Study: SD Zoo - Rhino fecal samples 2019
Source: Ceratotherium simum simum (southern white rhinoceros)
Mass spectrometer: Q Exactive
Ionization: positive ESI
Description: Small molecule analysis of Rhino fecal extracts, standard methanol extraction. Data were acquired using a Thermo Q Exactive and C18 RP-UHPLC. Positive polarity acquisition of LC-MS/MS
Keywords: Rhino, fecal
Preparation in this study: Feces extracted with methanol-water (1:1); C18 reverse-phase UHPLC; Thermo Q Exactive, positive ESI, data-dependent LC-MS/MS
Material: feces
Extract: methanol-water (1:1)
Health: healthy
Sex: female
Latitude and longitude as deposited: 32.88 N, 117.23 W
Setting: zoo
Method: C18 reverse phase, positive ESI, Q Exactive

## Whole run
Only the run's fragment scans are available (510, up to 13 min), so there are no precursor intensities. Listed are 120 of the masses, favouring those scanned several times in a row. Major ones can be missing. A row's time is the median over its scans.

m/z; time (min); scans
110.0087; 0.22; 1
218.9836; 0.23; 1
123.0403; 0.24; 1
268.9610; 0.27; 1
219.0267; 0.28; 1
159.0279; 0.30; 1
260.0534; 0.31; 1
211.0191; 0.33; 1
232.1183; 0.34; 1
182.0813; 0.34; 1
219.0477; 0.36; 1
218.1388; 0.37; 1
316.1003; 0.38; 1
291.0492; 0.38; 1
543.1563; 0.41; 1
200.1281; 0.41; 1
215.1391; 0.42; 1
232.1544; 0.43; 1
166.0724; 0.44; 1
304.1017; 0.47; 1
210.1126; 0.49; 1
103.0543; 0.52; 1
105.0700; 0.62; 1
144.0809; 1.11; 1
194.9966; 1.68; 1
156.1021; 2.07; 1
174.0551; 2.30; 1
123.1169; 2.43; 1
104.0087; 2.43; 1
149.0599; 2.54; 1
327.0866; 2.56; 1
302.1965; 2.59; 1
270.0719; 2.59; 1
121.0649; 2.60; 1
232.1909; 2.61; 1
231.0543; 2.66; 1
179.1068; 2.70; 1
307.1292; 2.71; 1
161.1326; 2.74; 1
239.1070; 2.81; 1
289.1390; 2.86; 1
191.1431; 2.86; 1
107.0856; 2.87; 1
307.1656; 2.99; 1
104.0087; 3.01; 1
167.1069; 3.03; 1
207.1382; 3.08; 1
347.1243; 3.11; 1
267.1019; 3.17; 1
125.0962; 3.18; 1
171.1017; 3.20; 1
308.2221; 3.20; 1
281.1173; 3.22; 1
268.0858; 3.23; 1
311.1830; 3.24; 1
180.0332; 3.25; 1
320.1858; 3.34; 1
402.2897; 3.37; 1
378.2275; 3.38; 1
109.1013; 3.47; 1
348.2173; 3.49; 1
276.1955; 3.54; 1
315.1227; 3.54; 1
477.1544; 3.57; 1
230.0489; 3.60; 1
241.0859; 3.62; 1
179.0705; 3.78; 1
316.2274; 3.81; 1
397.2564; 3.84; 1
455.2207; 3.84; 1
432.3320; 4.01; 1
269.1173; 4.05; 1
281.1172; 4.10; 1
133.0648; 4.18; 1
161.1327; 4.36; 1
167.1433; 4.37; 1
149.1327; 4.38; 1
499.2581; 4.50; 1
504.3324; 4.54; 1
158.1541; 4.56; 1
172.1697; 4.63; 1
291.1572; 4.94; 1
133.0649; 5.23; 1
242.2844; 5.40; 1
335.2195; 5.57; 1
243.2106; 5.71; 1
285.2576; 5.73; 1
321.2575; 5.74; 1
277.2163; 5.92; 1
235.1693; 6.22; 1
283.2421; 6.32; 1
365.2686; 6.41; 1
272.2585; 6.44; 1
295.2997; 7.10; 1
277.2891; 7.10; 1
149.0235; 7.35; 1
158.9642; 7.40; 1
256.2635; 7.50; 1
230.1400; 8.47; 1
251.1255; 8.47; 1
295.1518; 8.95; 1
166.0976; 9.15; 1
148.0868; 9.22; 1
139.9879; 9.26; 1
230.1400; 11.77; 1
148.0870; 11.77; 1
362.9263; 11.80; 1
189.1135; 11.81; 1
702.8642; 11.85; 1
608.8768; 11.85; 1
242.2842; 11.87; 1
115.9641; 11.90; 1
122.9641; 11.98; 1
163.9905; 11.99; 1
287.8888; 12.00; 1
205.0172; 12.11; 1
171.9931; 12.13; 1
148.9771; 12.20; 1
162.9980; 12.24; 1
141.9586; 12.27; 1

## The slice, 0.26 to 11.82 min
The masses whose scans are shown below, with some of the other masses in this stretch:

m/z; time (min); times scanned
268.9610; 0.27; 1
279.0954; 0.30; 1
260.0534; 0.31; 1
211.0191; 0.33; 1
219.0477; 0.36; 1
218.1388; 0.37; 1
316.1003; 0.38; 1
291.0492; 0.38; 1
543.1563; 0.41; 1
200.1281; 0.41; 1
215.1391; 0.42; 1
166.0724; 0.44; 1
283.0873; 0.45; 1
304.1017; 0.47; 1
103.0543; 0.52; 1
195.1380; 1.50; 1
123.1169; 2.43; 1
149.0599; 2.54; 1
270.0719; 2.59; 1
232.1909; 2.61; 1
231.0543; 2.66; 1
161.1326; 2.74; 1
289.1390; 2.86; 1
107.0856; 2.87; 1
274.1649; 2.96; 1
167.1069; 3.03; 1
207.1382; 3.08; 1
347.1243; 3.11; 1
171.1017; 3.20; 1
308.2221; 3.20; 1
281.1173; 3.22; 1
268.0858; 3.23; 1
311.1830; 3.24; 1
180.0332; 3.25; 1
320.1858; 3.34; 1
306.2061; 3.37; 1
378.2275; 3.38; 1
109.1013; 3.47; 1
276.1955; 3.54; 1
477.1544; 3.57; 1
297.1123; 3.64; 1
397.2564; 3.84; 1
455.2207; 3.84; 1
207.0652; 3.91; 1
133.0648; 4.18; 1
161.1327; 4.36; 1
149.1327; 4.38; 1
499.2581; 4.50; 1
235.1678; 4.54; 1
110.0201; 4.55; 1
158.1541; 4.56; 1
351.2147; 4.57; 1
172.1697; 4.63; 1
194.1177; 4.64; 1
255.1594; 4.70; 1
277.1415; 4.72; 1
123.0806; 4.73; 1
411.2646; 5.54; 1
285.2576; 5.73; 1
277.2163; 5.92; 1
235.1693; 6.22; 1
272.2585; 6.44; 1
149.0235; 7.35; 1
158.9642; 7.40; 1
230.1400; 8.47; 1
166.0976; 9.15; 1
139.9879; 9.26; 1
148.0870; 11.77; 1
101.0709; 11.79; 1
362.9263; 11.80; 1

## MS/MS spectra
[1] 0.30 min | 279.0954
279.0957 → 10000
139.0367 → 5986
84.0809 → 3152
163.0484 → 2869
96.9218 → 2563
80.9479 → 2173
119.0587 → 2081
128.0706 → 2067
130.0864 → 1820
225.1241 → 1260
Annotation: C11H16N2NaO5+; most likely C11H16N2O5 as [M+Na]+. No structure assigned.
Fragment ions: 279.0957 = precursor | 163.0484 = C6H8N2NaO2+ | 139.0367 = C5H8NaO3+ | 130.0864 = C6H12NO2+ | 128.0706 = C6H10NO2+ | 119.0587 = C5H8N2Na+ | 84.0809 = C5H10N+
Candidates for C11H16N2O5 [M+Na]+, with the chance of each: edoxudine, CCc1cn(C2CC(O)C(CO)O2)c(=O)[nH]c1=O 24% | 3-Methyl-thymidine, Cc1cn(C2CC(O)C(CO)O2)c(=O)n(C)c1=O 11% | O=C1NC2OCCC2=CN1C1CC(O)C(CO)O1 3% | CCc1cc(=O)[nH]c(=O)n1C1CC(O)C(CO)O1 3% | none of these 59%

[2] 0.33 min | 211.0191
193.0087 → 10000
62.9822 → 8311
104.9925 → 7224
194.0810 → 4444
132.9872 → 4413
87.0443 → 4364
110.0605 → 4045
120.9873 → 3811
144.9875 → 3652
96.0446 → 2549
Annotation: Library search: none. Formula: undetermined. Precursor loses H2O to 193.0087. Small ions: 96.0446 C5H6NO+.

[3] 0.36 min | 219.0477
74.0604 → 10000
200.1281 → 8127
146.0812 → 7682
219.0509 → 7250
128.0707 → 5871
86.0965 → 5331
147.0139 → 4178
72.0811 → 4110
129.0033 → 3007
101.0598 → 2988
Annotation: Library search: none. Formula: undetermined.

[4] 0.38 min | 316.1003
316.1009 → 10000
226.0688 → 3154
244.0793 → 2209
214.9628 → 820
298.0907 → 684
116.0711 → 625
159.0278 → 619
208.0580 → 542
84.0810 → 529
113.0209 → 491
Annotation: Tentative: N-Acetylmuramic Acid (C11H19NO8, [M+Na]+), CC(=O)NC1C(O)OC(CO)C(O)C1OC(C)C(=O)O, or a close isomer. Class: Organooxygen compounds.
Fragment ions: 316.1009 = precursor | 298.0907 = C11H17NNaO7+ (loss of H2O) | 244.0793 = C8H15NNaO6+ (loss of C3H4O2) | 226.0688 = C8H13NNaO5+ (loss of C3H6O3) | 208.0580 = C8H11NNaO4+ | 113.0209 = C3H6NaO3+

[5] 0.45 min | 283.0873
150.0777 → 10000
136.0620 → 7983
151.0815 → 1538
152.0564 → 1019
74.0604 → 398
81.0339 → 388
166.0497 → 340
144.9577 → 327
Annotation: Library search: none. Formula: undetermined.

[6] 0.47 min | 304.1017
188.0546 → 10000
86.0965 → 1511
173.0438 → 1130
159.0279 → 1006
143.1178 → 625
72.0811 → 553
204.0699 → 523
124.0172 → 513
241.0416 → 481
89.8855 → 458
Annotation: C11H15N5NaO4+; most likely C11H15N5O4 as [M+Na]+. No structure assigned. Class: Purine nucleosides.
Fragment ions: 188.0546 = C6H7N5NaO+ | 173.0438 = C6H6N4NaO+ | 159.0279 = C5H4N4NaO+ | 86.0965 = C5H12N+ | 72.0811 = C4H10N+

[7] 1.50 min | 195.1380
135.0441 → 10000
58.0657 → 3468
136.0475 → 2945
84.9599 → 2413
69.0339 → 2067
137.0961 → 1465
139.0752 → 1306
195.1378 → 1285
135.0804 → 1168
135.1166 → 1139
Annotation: C12H19O2+; most likely C12H18O2 as [M+H]+. No structure assigned.

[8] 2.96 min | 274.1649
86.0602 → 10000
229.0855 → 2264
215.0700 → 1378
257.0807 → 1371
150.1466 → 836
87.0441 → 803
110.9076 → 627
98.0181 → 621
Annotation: C13H24NO5+; most likely C13H23NO5 as [M+H]+. No structure assigned. Class: Carboxylic acids and derivatives.
Fragment ions: 87.0441 = C4H7O2+ | 86.0602 = C4H8NO+
Candidates for C13H23NO5 [M+H]+, with the chance of each: 9-(3-carboxypropylamino)-9-oxononanoic acid, O=C(O)CCCCCCCC(=O)NCCCC(=O)O (in silico) 22% | none of these 78%

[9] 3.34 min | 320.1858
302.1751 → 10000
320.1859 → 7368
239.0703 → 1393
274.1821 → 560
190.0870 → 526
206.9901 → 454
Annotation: The ion is C18H26NO4+.
Fragment ions: 320.1859 = precursor | 302.1751 = C18H24NO3+ (loss of H2O) | 190.0870 = C11H12NO2+

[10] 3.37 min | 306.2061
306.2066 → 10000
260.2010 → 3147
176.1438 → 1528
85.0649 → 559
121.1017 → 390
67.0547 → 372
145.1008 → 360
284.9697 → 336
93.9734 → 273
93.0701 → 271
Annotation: C18H28NO3+; most likely C18H27NO3 as [M+H]+. No structure assigned.
Fragment ions: 306.2066 = precursor | 260.2010 = C17H26NO+ (loss of CH2O2) | 176.1438 = C12H18N+ | 145.1008 = C11H13+ | 121.1017 = C9H13+ | 93.0701 = C7H9+ | 85.0649 = C5H9O+ | 67.0547 = C5H7+

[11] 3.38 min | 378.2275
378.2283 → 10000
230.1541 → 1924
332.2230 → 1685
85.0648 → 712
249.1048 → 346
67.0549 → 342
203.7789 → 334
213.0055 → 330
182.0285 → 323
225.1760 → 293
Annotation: The ion is C21H32NO5+.
Fragment ions: 378.2283 = precursor | 332.2230 = C20H30NO3+ (loss of CH2O2) | 230.1541 = C15H20NO+ | 85.0648 = C5H9O+ | 67.0549 = C5H7+

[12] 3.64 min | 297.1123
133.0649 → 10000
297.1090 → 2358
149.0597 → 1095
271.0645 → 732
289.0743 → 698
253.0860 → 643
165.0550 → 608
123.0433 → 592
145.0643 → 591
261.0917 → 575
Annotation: The ion is C18H17O4+.
Fragment ions: 297.1090 = precursor | 261.0917 = C18H13O2+ (loss of 2 H2O) | 253.0860 = C16H13O3+ (loss of C2H4O) | 165.0550 = C9H9O3+ | 149.0597 = C9H9O2+ | 145.0643 = C10H9O+ | 133.0649 = C9H9O+ | 123.0433 = C7H7O2+
Candidates for C18H18O5 [M+H-H2O]+, with the chance of each: 4-Hydroxyenterolactone, O=C1OCC(Cc2cccc(O)c2)C1Cc1ccc(O)c(O)c1 24% | 5-Hydroxyenterolactone, O=C1OCC(Cc2cccc(O)c2)C1Cc1cc(O)cc(O)c1 20% | 6-Hydroxyenterolactone, O=C1OCC(Cc2cccc(O)c2)C1Cc1cc(O)ccc1O 9% | 2-Hydroxyenterolactone, O=C1OCC(Cc2cccc(O)c2)C1Cc1cccc(O)c1O 4% | none of these 43%

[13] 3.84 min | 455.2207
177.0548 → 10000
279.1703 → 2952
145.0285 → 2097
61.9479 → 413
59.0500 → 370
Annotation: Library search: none. Candidate ion formulas, none certain: C22H35N2O6S+, score 0.15.

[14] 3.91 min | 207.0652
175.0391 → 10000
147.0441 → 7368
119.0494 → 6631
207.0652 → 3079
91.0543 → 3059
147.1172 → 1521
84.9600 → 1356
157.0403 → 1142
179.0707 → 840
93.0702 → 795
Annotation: [M+H-H2O]+ of Sinapic acid (C11H12O5); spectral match. c1(OC)cc(C=CC(=O)O)cc(OC)c1O No standard was run, so an isomer is possible.
Fragment ions: 207.0652 = precursor | 179.0707 = C10H11O3+ (loss of CO) | 175.0391 = C10H7O3+ (loss of CH4O) | 147.0441 = C9H7O2+ coumaroyl acylium | 119.0494 = C8H7O+ (loss of C3H4O3) | 91.0543 = C7H7+ benzyl/tropylium

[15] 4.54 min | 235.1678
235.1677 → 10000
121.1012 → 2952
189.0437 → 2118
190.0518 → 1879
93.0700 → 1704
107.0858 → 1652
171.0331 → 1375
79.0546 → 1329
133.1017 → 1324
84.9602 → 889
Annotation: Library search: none. Formula: undetermined. Small ions: 121.1012 C9H13+, 107.0858 C8H11+, 93.0700 C7H9+, 79.0546 C6H7+.

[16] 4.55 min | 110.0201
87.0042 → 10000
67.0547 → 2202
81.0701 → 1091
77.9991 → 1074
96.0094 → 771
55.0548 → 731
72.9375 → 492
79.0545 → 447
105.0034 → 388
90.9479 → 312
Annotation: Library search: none. Formula: undetermined.

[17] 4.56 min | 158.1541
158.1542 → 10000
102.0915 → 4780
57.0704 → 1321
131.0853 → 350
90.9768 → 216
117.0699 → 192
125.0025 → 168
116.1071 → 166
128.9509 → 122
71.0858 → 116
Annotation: C9H20NO+; most likely C9H19NO as [M+H]+. No structure assigned. This scan alone may not settle the call.
Fragment ions: 158.1542 = precursor | 102.0915 = C5H12NO+ (loss of C4H8) | 57.0704 = C4H9+
Candidates for C9H19NO [M+H]+, with the chance of each: 3-methyl-N-(2-methylpropyl)butanamide, CC(C)CNC(=O)CC(C)C 4% | N,N-dibutylformamide, CCCCN(C=O)CCCC 4% | N-(2-methylpropyl)pentanamide, CCCCC(=O)NCC(C)C 4% | none of these 88%

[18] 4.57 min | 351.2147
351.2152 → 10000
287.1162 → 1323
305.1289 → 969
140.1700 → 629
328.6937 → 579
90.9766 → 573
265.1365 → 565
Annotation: Best ion formula, uncertain: C18H32NaO5+. This scan alone may not settle the call.

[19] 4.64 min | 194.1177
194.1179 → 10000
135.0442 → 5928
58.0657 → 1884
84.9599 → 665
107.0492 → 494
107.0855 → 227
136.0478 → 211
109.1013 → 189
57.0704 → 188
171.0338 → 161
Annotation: [M]+ of C11H16NO2; best candidate, uncertain: (4-carboxyphenyl)methyl-trimethylazanium, C[N+](C)(C)Cc1ccc(C(=O)O)cc1.
Fragment ions: 194.1179 = precursor | 135.0442 = C8H7O2+ (loss of C3H9N) | 107.0492 = C7H7O+ (loss of C4H9NO) | 58.0657 = C3H8N+
Candidates for C11H16NO2 [M]+, with the chance of each: (4-carboxyphenyl)methyl-trimethylazanium, C[N+](C)(C)Cc1ccc(C(=O)O)cc1 56% | (3-carboxyphenyl)methyl-trimethylazanium, C[N+](C)(C)Cc1cccc(C(=O)O)c1 6% | none of these 38%

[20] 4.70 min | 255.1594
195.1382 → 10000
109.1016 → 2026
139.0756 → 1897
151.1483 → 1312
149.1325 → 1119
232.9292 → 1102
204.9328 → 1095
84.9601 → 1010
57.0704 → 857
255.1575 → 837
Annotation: C14H23O4+; most likely C14H22O4 as [M+H]+. No structure assigned.
Fragment ions: 255.1575 = precursor | 195.1382 = C12H19O2+ (loss of C2H4O2) | 151.1483 = C11H19+ | 149.1325 = C11H17+ | 139.0756 = C8H11O2+ | 109.1016 = C8H13+ | 57.0704 = C4H9+

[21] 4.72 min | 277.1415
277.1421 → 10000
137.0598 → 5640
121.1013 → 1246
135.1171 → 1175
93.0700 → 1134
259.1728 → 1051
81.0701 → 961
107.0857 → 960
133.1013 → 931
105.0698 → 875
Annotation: Elutes with scan 20, and the two masses fit one molecule, C14H22O4, as [M+H]+ there and [M+Na]+ here. The ion is then C14H22NaO4+.
Fragment ions: 277.1421 = precursor | 137.0598 = C8H9O2+ | 135.1171 = C10H15+ | 133.1013 = C10H13+ | 121.1013 = C9H13+ | 107.0857 = C8H11+ | 105.0698 = C8H9+ | 93.0700 = C7H9+ | 81.0701 = C6H9+

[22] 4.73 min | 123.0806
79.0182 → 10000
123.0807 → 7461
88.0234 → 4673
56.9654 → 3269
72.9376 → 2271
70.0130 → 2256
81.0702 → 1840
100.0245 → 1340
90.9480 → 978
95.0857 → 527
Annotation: C8H11O+; most likely C8H10O as [M+H]+. No structure assigned.

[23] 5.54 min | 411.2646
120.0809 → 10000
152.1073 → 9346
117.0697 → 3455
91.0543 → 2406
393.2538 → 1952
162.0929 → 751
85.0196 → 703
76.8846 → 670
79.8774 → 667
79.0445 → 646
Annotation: C25H35N2O3+; most likely C25H34N2O3 as [M+H]+. No structure assigned. Class: Carboxylic acids and derivatives.
Fragment ions: 393.2538 = C25H33N2O2+ (loss of H2O) | 152.1073 = C9H14NO+ | 120.0809 = C8H10N+ | 117.0697 = C9H9+ | 91.0543 = C7H7+
Candidates for C25H34N2O3 [M+H]+, with the chance of each: CCCCCCC(=O)NC(Cc1ccccc1)C(=O)NC(CO)Cc1ccccc1 (in silico) 18% | none of these 82%

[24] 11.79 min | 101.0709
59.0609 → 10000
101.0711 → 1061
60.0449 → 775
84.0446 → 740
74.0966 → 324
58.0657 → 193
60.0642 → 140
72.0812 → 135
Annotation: C4H9N2O+; most likely C4H8N2O as [M+H]+. No structure assigned. Class: Carboxylic acids and derivatives.
Fragment ions: 101.0711 = precursor | 84.0446 = C4H6NO+ (loss of NH3) | 60.0449 = C2H6NO+ (loss of C2H3N) | 59.0609 = C2H7N2+ (loss of C2H2O)
Candidates for C4H8N2O [M+H]+, with the chance of each: N-(1-aminoethylidene)acetamide, CC(=O)N=C(C)N 20% | N-(methyliminomethyl)acetamide, CN=CNC(C)=O 5% | none of these 75%

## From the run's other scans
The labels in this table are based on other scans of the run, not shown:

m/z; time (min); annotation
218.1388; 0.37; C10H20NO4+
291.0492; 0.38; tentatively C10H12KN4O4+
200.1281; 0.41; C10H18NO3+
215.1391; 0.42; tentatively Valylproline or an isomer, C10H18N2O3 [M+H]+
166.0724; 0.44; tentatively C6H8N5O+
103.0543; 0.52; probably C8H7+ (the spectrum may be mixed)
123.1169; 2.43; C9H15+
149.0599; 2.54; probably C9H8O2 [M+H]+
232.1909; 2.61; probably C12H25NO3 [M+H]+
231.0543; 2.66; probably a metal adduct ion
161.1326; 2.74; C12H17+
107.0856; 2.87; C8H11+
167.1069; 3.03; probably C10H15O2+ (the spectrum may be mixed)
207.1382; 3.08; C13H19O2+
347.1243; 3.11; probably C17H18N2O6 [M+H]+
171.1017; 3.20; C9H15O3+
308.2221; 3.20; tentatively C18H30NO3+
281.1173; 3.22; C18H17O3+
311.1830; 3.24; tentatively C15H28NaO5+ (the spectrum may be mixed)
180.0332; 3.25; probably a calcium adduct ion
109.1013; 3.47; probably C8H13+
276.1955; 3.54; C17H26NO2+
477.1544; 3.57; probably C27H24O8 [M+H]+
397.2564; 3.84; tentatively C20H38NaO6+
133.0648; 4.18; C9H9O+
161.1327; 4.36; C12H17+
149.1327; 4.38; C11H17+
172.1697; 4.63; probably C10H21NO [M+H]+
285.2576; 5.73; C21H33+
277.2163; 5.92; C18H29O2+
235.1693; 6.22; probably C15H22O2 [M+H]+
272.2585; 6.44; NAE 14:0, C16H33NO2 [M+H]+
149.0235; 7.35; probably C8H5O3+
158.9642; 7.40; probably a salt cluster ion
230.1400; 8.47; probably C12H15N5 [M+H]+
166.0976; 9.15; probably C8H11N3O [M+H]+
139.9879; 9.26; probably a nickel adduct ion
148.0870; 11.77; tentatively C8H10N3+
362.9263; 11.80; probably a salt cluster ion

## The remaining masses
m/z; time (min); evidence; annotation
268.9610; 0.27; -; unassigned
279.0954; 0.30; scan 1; probably C11H16N2O5 [M+Na]+
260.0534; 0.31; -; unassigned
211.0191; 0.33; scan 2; unassigned
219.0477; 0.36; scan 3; unassigned
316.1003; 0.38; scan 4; tentatively N-Acetylmuramic Acid or an isomer, C11H19NO8 [M+Na]+
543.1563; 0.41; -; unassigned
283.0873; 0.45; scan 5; unassigned
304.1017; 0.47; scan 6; probably C11H15N5O4 [M+Na]+
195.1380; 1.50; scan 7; probably C12H18O2 [M+H]+
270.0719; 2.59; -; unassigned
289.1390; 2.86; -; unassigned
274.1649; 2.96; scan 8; probably C13H23NO5 [M+H]+
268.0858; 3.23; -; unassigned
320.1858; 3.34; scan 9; C18H26NO4+
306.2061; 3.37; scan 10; probably C18H27NO3 [M+H]+
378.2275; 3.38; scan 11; C21H32NO5+
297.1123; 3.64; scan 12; C18H17O4+
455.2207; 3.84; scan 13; unassigned
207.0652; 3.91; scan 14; putatively Sinapic acid, C11H12O5 [M+H-H2O]+
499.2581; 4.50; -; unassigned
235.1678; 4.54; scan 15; unassigned
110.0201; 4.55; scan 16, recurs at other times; unassigned (perhaps background, or a peak's tail)
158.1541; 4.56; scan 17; probably C9H19NO [M+H]+
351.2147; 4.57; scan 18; tentatively C18H32NaO5+
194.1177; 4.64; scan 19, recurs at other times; tentatively (4-carboxyphenyl)methyl-trimethylazanium, C11H16NO2 [M]+, usually a lab contaminant (perhaps background, or a peak's tail)
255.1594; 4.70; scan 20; probably C14H22O4 [M+H]+
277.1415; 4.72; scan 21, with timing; probably [M+Na]+ of the molecule that gives 255.1594 (C14H22O4)
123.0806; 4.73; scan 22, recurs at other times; probably C8H10O [M+H]+ (perhaps background, or a peak's tail)
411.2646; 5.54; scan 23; probably C25H34N2O3 [M+H]+
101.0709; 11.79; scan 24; probably C4H8N2O [M+H]+

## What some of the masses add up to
- At 4.70 min, 2 masses probably come from one molecule, C14H22O4: 255.1594 [M+H]+ and 277.1415 [M+Na]+.